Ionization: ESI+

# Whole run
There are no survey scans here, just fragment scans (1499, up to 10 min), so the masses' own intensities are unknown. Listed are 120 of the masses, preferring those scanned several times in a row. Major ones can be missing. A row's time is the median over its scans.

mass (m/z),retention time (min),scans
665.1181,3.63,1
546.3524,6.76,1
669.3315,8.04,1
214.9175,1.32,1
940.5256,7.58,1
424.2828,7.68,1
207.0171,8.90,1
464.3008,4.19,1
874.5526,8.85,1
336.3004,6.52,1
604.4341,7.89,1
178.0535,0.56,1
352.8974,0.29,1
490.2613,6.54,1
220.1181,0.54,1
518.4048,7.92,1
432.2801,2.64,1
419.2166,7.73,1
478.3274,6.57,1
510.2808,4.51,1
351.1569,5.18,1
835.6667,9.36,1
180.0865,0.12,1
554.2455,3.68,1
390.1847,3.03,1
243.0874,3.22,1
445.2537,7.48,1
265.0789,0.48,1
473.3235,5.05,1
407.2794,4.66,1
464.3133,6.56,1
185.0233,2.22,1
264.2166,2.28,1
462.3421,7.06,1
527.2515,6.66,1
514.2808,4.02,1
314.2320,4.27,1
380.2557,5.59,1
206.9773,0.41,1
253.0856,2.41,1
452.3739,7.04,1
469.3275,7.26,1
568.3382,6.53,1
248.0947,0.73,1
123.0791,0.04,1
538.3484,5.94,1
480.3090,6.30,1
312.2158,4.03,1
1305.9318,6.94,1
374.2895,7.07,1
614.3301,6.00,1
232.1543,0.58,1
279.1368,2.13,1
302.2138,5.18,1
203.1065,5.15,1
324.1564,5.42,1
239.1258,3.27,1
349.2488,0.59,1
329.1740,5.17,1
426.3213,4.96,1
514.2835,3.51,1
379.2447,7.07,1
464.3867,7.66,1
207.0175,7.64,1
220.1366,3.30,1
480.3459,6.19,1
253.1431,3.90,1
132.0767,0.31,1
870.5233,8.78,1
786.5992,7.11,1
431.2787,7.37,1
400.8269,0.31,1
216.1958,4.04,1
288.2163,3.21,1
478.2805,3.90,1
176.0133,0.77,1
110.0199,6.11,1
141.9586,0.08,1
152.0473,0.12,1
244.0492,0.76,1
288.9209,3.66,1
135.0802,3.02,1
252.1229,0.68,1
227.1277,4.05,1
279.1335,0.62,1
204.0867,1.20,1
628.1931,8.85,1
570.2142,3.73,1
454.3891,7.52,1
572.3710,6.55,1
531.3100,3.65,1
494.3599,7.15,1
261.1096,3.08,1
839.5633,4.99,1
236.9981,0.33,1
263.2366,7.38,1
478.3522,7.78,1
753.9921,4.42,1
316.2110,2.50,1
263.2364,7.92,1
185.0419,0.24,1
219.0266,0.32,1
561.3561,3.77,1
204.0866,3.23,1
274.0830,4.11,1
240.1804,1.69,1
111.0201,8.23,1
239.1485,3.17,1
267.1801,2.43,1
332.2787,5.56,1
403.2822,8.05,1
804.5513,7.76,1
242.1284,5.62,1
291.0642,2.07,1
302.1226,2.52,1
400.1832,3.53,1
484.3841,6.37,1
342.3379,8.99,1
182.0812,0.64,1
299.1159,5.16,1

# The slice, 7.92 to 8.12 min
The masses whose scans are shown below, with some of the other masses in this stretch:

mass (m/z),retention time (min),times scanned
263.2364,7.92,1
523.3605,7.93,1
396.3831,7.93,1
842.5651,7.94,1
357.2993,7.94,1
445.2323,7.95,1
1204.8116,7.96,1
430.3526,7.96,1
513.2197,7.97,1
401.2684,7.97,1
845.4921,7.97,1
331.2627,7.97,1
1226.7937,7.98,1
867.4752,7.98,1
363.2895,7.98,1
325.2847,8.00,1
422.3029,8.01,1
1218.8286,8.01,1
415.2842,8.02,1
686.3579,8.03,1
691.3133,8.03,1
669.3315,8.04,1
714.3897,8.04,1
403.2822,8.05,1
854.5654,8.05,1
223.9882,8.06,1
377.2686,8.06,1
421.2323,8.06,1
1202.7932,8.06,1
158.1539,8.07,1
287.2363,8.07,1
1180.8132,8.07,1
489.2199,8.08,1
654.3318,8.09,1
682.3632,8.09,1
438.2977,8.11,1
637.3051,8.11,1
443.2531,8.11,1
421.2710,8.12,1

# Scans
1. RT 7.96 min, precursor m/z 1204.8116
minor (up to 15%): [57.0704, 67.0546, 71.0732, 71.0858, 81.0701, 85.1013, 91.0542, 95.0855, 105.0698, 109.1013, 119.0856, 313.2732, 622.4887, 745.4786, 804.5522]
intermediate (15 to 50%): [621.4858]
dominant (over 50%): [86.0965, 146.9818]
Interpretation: Fragments with one fitting formula: 95.0855 C7H11+, 86.0965 C5H12N+, 81.0701 C6H9+, 57.0704 C4H9+. No confident formula. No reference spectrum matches.

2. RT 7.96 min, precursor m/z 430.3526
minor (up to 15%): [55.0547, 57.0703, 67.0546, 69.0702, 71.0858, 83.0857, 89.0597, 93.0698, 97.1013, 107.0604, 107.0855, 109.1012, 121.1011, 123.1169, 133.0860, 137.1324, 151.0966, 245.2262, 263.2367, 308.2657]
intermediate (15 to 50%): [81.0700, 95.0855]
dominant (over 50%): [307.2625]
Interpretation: Ion formula C24H48NO5+; adduct and structure open. Some main peaks are unassigned, so the spectrum may be mixed.

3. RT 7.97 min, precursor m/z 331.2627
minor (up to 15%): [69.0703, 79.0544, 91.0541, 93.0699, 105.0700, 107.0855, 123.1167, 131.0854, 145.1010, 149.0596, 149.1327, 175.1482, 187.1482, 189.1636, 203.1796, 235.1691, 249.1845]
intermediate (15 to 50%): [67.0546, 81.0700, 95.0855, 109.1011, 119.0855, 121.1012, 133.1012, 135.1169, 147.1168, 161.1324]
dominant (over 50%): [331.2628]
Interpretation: Tentatively the lipid FA 22:4;O (C22H36O3, [M+H-H2O]+).
Fragment ions:
331.2628 = C22H35O2+ (precursor)
249.1845 = C16H25O2+ (loss of C6H10)
235.1691 = C15H23O2+ (loss of C7H12)
203.1796 = C15H23+
189.1636 = C14H21+
187.1482 = C14H19+
175.1482 = C13H19+
161.1324 = C12H17+
149.1327 = C11H17+
149.0596 = C9H9O2+
147.1168 = C11H15+
145.1010 = C11H13+
135.1169 = C10H15+
133.1012 = C10H13+
131.0854 = C10H11+
123.1167 = C9H15+
121.1012 = C9H13+
119.0855 = C9H11+
109.1011 = C8H13+
107.0855 = C8H11+
105.0700 = C8H9+
95.0855 = C7H11+
93.0699 = C7H9+
91.0541 = C7H7+
81.0700 = C6H9+
79.0544 = C6H7+
69.0703 = C5H9+
67.0546 = C5H7+

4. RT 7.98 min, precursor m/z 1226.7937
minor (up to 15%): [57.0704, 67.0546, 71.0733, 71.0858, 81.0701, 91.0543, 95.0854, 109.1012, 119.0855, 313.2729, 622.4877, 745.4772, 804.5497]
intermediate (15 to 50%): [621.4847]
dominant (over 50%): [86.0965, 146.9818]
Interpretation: Fragments with one fitting formula: 95.0854 C7H11+, 86.0965 C5H12N+, 81.0701 C6H9+, 67.0546 C5H7+, 57.0704 C4H9+. No confident formula. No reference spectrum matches.

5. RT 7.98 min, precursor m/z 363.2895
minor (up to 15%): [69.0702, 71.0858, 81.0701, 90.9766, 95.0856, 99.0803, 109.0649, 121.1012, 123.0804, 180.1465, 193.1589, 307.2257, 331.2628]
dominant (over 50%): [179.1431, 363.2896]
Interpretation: Tentatively methyl 11-(3,4-dimethyl-5-pentylfuran-2-yl)undec-10-enoate, CCCCCc1oc(C=CCCCCCCCCC(=O)OC)c(C)c1C or a related isomer (C23H38O3, [M+H]+).
Fragment ions:
363.2896 = C23H39O3+ (precursor)
331.2628 = C22H35O2+ (loss of CH4O)
193.1589 = C13H21O+
179.1431 = C12H19O+
123.0804 = C8H11O+
109.0649 = C7H9O+
95.0856 = C7H11+
81.0701 = C6H9+
71.0858 = C5H11+

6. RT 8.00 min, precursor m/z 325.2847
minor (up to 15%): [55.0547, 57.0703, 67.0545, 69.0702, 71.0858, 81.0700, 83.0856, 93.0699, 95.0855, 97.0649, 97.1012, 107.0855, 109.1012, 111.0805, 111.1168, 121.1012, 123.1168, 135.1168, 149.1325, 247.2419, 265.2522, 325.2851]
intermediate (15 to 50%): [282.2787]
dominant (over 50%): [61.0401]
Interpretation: Ion formula C19H37N2O2+; adduct and structure open.
Fragment ions:
325.2851 = C19H37N2O2+ (precursor)
282.2787 = C18H36NO+ (loss of HNCO)
265.2522 = C18H33O+ (loss of CH4N2O)
247.2419 = C18H31+ (loss of CH6N2O2)
149.1325 = C11H17+
135.1168 = C10H15+
121.1012 = C9H13+
111.1168 = C8H15+
109.1012 = C8H13+
97.1012 = C7H13+
95.0855 = C7H11+
83.0856 = C6H11+
81.0700 = C6H9+
71.0858 = C5H11+
69.0702 = C5H9+
67.0545 = C5H7+
57.0703 = C4H9+
55.0547 = C4H7+

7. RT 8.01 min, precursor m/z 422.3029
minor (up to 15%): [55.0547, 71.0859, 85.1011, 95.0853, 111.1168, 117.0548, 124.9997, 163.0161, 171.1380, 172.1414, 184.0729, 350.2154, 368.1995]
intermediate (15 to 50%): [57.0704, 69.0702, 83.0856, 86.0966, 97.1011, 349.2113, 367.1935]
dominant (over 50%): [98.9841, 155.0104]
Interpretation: Fragments with one fitting formula: 97.1011 C7H13+, 86.0966 C5H12N+, 83.0856 C6H11+, 71.0859 C5H11+, 69.0702 C5H9+, 57.0704 C4H9+, 55.0547 C4H7+. Formula candidates: C21H45NO5P+ 0.15. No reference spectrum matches.

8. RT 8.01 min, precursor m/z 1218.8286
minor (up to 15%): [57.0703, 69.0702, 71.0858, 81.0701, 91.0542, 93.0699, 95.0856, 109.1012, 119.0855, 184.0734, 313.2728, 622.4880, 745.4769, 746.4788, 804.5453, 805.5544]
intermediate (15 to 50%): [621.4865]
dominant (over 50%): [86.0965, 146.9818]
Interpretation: Fragments with one fitting formula: 95.0856 C7H11+, 86.0965 C5H12N+, 71.0858 C5H11+, 57.0703 C4H9+. No confident formula. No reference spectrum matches.

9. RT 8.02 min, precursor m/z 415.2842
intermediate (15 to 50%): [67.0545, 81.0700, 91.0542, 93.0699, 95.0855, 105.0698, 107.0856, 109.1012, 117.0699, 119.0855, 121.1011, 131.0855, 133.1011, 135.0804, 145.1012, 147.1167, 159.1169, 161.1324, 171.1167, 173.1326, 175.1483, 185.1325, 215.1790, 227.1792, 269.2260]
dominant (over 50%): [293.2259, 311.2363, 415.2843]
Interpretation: Ion formula probably C26H39O4+.
Fragment ions:
415.2843 = C26H39O4+ (precursor)
311.2363 = C22H31O+
293.2259 = C22H29+
269.2260 = C20H29+
227.1792 = C17H23+
215.1790 = C16H23+
185.1325 = C14H17+
175.1483 = C13H19+
173.1326 = C13H17+
171.1167 = C13H15+
161.1324 = C12H17+
159.1169 = C12H15+
147.1167 = C11H15+
145.1012 = C11H13+
135.0804 = C9H11O+
133.1011 = C10H13+
131.0855 = C10H11+
121.1011 = C9H13+
119.0855 = C9H11+
117.0699 = C9H9+
109.1012 = C8H13+
107.0856 = C8H11+
105.0698 = C8H9+
95.0855 = C7H11+
93.0699 = C7H9+
91.0542 = C7H7+
81.0700 = C6H9+
67.0545 = C5H7+

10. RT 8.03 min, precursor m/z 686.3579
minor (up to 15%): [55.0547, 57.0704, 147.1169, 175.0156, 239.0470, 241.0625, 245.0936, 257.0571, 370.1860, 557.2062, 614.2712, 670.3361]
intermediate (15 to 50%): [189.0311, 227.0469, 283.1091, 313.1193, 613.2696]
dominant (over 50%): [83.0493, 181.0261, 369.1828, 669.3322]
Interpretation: Likely formula C34H54O9P2 ([M+NH4]+, ion C34H58NO9P2+).
Fragment ions:
669.3322 = C34H55O9P2+ (loss of NH3)
613.2696 = C30H47O9P2+ (loss of C4H11N)
557.2062 = C26H39O9P2+
369.1828 = C19H30O5P+
313.1193 = C15H22O5P+
283.1091 = C14H20O4P+
257.0571 = C11H14O5P+
245.0936 = C11H18O4P+
241.0625 = C11H14O4P+
227.0469 = C10H12O4P+
189.0311 = C7H10O4P+
181.0261 = C5H10O5P+
175.0156 = C6H8O4P+
147.1169 = C11H15+
83.0493 = C5H7O+
57.0704 = C4H9+
55.0547 = C4H7+

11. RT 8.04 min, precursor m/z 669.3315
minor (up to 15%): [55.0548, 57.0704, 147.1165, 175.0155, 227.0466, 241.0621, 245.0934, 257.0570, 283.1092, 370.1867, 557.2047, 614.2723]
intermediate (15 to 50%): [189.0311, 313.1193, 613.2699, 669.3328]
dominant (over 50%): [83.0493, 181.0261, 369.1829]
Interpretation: Comes out with scan 10, and together they fit one molecule, C34H54O9P2, as [M+NH4]+ there and [M+H]+ here. So this ion is probably C34H55O9P2+.
Possible structures for C34H54O9P2 [M+H]+ (probability):
COP(=O)(OCC1(CO)COP(=O)(Oc2ccc(C(C)(C)C)cc2C(C)(C)C)OC1)Oc1ccc(C(C)(C)C)cc1C(C)(C)C (in silico) 0.19
other 0.81
Fragment ions:
669.3328 = C34H55O9P2+ (precursor)
613.2699 = C30H47O9P2+ (loss of C4H8)
557.2047 = C26H39O9P2+
369.1829 = C19H30O5P+
313.1193 = C15H22O5P+
283.1092 = C14H20O4P+
257.0570 = C11H14O5P+
245.0934 = C11H18O4P+
241.0621 = C11H14O4P+
227.0466 = C10H12O4P+
189.0311 = C7H10O4P+
181.0261 = C5H10O5P+
175.0155 = C6H8O4P+
147.1165 = C11H15+
83.0493 = C5H7O+
57.0704 = C4H9+
55.0548 = C4H7+

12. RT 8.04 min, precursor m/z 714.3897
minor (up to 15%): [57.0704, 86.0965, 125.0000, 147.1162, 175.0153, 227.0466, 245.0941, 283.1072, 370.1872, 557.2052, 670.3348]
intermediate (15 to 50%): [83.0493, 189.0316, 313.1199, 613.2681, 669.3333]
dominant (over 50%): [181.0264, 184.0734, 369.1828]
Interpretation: Neutral losses: C2H7N to 669.3333. Fragments with one fitting formula: 86.0965 C5H12N+, 83.0493 C5H7O+. No confident formula. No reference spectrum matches.

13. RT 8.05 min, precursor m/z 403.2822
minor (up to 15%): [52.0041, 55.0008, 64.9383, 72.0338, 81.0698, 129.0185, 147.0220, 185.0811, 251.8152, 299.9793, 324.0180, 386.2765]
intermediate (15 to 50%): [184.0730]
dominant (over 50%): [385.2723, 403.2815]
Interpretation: Ion formula probably C23H40NaO4+.
Fragment ions:
403.2815 = C23H40NaO4+ (precursor)
385.2723 = C23H38NaO3+ (loss of H2O)
185.0811 = C9H13O4+
129.0185 = C5H5O4+
81.0698 = C6H9+

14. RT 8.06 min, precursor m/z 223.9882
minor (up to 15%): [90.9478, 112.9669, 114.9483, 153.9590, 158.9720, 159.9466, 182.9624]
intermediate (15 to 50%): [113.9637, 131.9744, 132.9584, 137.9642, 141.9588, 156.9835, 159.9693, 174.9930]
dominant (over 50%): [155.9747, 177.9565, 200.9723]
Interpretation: Likely inorganic or metal-containing ion.

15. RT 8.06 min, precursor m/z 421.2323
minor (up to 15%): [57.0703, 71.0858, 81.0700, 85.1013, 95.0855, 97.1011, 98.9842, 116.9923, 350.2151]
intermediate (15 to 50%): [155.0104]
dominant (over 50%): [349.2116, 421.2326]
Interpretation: Ion formula probably C18H39NaO7P+. This scan alone may not settle the call.
Possible structures for C18H39O7P [M+Na]+ (probability):
Tri(butoxyethyl)phosphate, CCCCOCCOP(=O)(OCCOCCCC)OCCOCCCC 0.11
other 0.89
Fragment ions:
421.2326 = C18H39NaO7P+ (precursor)
349.2116 = C15H35NaO5P+ (loss of C3H4O2)
57.0703 = C4H9+

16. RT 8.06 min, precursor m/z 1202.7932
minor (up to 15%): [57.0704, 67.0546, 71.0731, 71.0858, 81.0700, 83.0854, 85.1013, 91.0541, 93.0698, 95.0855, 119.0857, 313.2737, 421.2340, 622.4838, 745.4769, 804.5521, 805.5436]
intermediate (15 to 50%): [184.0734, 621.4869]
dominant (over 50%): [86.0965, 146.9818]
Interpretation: Fragments with one fitting formula: 95.0855 C7H11+, 86.0965 C5H12N+, 81.0700 C6H9+, 71.0858 C5H11+, 67.0546 C5H7+, 57.0704 C4H9+. No confident formula. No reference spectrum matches.

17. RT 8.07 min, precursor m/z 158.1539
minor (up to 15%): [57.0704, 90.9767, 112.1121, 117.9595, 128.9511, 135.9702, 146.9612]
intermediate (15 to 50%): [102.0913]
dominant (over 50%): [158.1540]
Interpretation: Likely formula C9H19NO ([M+H]+, ion C9H20NO+).
Fragment ions:
158.1540 = C9H20NO+ (precursor)
112.1121 = C7H14N+ (loss of C2H6O)
102.0913 = C5H12NO+ (loss of C4H8)
57.0704 = C4H9+

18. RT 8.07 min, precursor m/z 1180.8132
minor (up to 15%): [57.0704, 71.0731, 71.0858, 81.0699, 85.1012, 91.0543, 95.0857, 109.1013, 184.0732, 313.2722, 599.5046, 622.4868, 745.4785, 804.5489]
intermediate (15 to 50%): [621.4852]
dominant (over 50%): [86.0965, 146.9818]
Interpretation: Fragments with one fitting formula: 95.0857 C7H11+, 86.0965 C5H12N+, 81.0699 C6H9+, 71.0858 C5H11+, 57.0704 C4H9+. No confident formula. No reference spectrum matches.

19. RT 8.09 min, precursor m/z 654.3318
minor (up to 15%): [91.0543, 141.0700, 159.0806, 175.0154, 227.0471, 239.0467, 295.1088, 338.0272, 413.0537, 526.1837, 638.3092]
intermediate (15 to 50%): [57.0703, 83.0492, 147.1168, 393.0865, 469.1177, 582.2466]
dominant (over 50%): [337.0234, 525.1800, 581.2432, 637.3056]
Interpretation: Tentatively CC(C)(C)c1ccc(OP2(=O)OCC3(CO2)COP(=O)(Oc2ccc(C(C)(C)C)cc2C(C)(C)C)OC3)c(C(C)(C)C)c1 (C33H50O8P2, [M+NH4]+).
Possible structures for C33H50O8P2 [M+NH4]+ (probability):
CC(C)(C)c1ccc(OP2(=O)OCC3(CO2)COP(=O)(Oc2ccc(C(C)(C)C)cc2C(C)(C)C)OC3)c(C(C)(C)C)c1 0.64
other 0.36
Fragment ions:
637.3056 = C33H51O8P2+ (loss of NH3)
581.2432 = C29H43O8P2+ (loss of C4H11N)
525.1800 = C25H35O8P2+
469.1177 = C21H27O8P2+
393.0865 = C15H23O8P2+
337.0234 = C11H15O8P2+
239.0467 = C11H12O4P+
159.0806 = C11H11O+
147.1168 = C11H15+
91.0543 = C7H7+
83.0492 = C5H7O+
57.0703 = C4H9+

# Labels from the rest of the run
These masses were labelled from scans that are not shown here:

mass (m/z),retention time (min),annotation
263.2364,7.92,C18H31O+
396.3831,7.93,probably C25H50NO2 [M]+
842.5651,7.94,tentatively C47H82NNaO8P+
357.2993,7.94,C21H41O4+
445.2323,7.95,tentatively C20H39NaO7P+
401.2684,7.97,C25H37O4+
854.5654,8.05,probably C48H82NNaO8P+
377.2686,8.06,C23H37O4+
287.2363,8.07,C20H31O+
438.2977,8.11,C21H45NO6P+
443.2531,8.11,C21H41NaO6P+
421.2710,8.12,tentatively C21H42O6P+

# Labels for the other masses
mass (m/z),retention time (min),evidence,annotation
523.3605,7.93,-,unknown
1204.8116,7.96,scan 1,unknown
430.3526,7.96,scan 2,probably C24H48NO5+ (the spectrum may be mixed)
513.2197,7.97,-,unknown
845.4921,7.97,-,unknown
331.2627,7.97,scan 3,"tentatively FA 22:4;O, C22H36O3 [M+H-H2O]+"
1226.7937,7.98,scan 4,unknown
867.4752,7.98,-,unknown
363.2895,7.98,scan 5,"tentatively methyl 11-(3,4-dimethyl-5-pentylfuran-2-yl)undec-10-enoate or an isomer, C23H38O3 [M+H]+"
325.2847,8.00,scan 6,C19H37N2O2+
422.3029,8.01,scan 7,unknown
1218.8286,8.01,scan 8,unknown
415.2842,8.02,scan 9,tentatively C26H39O4+
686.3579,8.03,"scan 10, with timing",probably [M+NH4]+ of the molecule that gives 669.3315 (C34H54O9P2)
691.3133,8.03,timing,probably [M+Na]+ of the molecule that gives 669.3315 (C34H54O9P2)
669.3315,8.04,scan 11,probably C34H54O9P2 [M+H]+
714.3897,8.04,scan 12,unknown
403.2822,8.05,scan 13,tentatively C23H40NaO4+
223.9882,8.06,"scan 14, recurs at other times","probably an inorganic or metal-containing ion (perhaps background, or a peak's tail)"
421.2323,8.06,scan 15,tentatively C18H39NaO7P+
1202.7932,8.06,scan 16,unknown
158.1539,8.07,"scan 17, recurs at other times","probably C9H19NO [M+H]+ (perhaps background, or a peak's tail)"
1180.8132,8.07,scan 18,unknown
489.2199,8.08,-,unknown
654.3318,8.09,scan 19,"tentatively CC(C)(C)c1ccc(OP2(=O)OCC3(CO2)COP(=O)(Oc2ccc(C(C)(C)C)cc2C(C)(C)C)OC3)c(C(C)(C)C)c1, C33H50O8P2 [M+NH4]+, usually a lab contaminant"
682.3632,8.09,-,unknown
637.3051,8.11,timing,"probably [M+H]+ of the molecule that gives 654.3318 (C33H50O8P2), usually a lab contaminant"

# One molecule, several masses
- At 8.04 min, 3 masses probably come from one molecule, C34H54O9P2: 669.3315 [M+H]+, 691.3133 [M+Na]+ and 686.3579 [M+NH4]+.
- At 8.09 min, 2 masses probably come from one molecule, tentatively CC(C)(C)c1ccc(OP2(=O)OCC3(CO2)COP(=O)(Oc2ccc(C(C)(C)C)cc2C(C)(C)C)OC3)c(C(C)(C)C)c1 (C33H50O8P2), usually a lab contaminant: 654.3318 [M+NH4]+ and 637.3051 [M+H]+.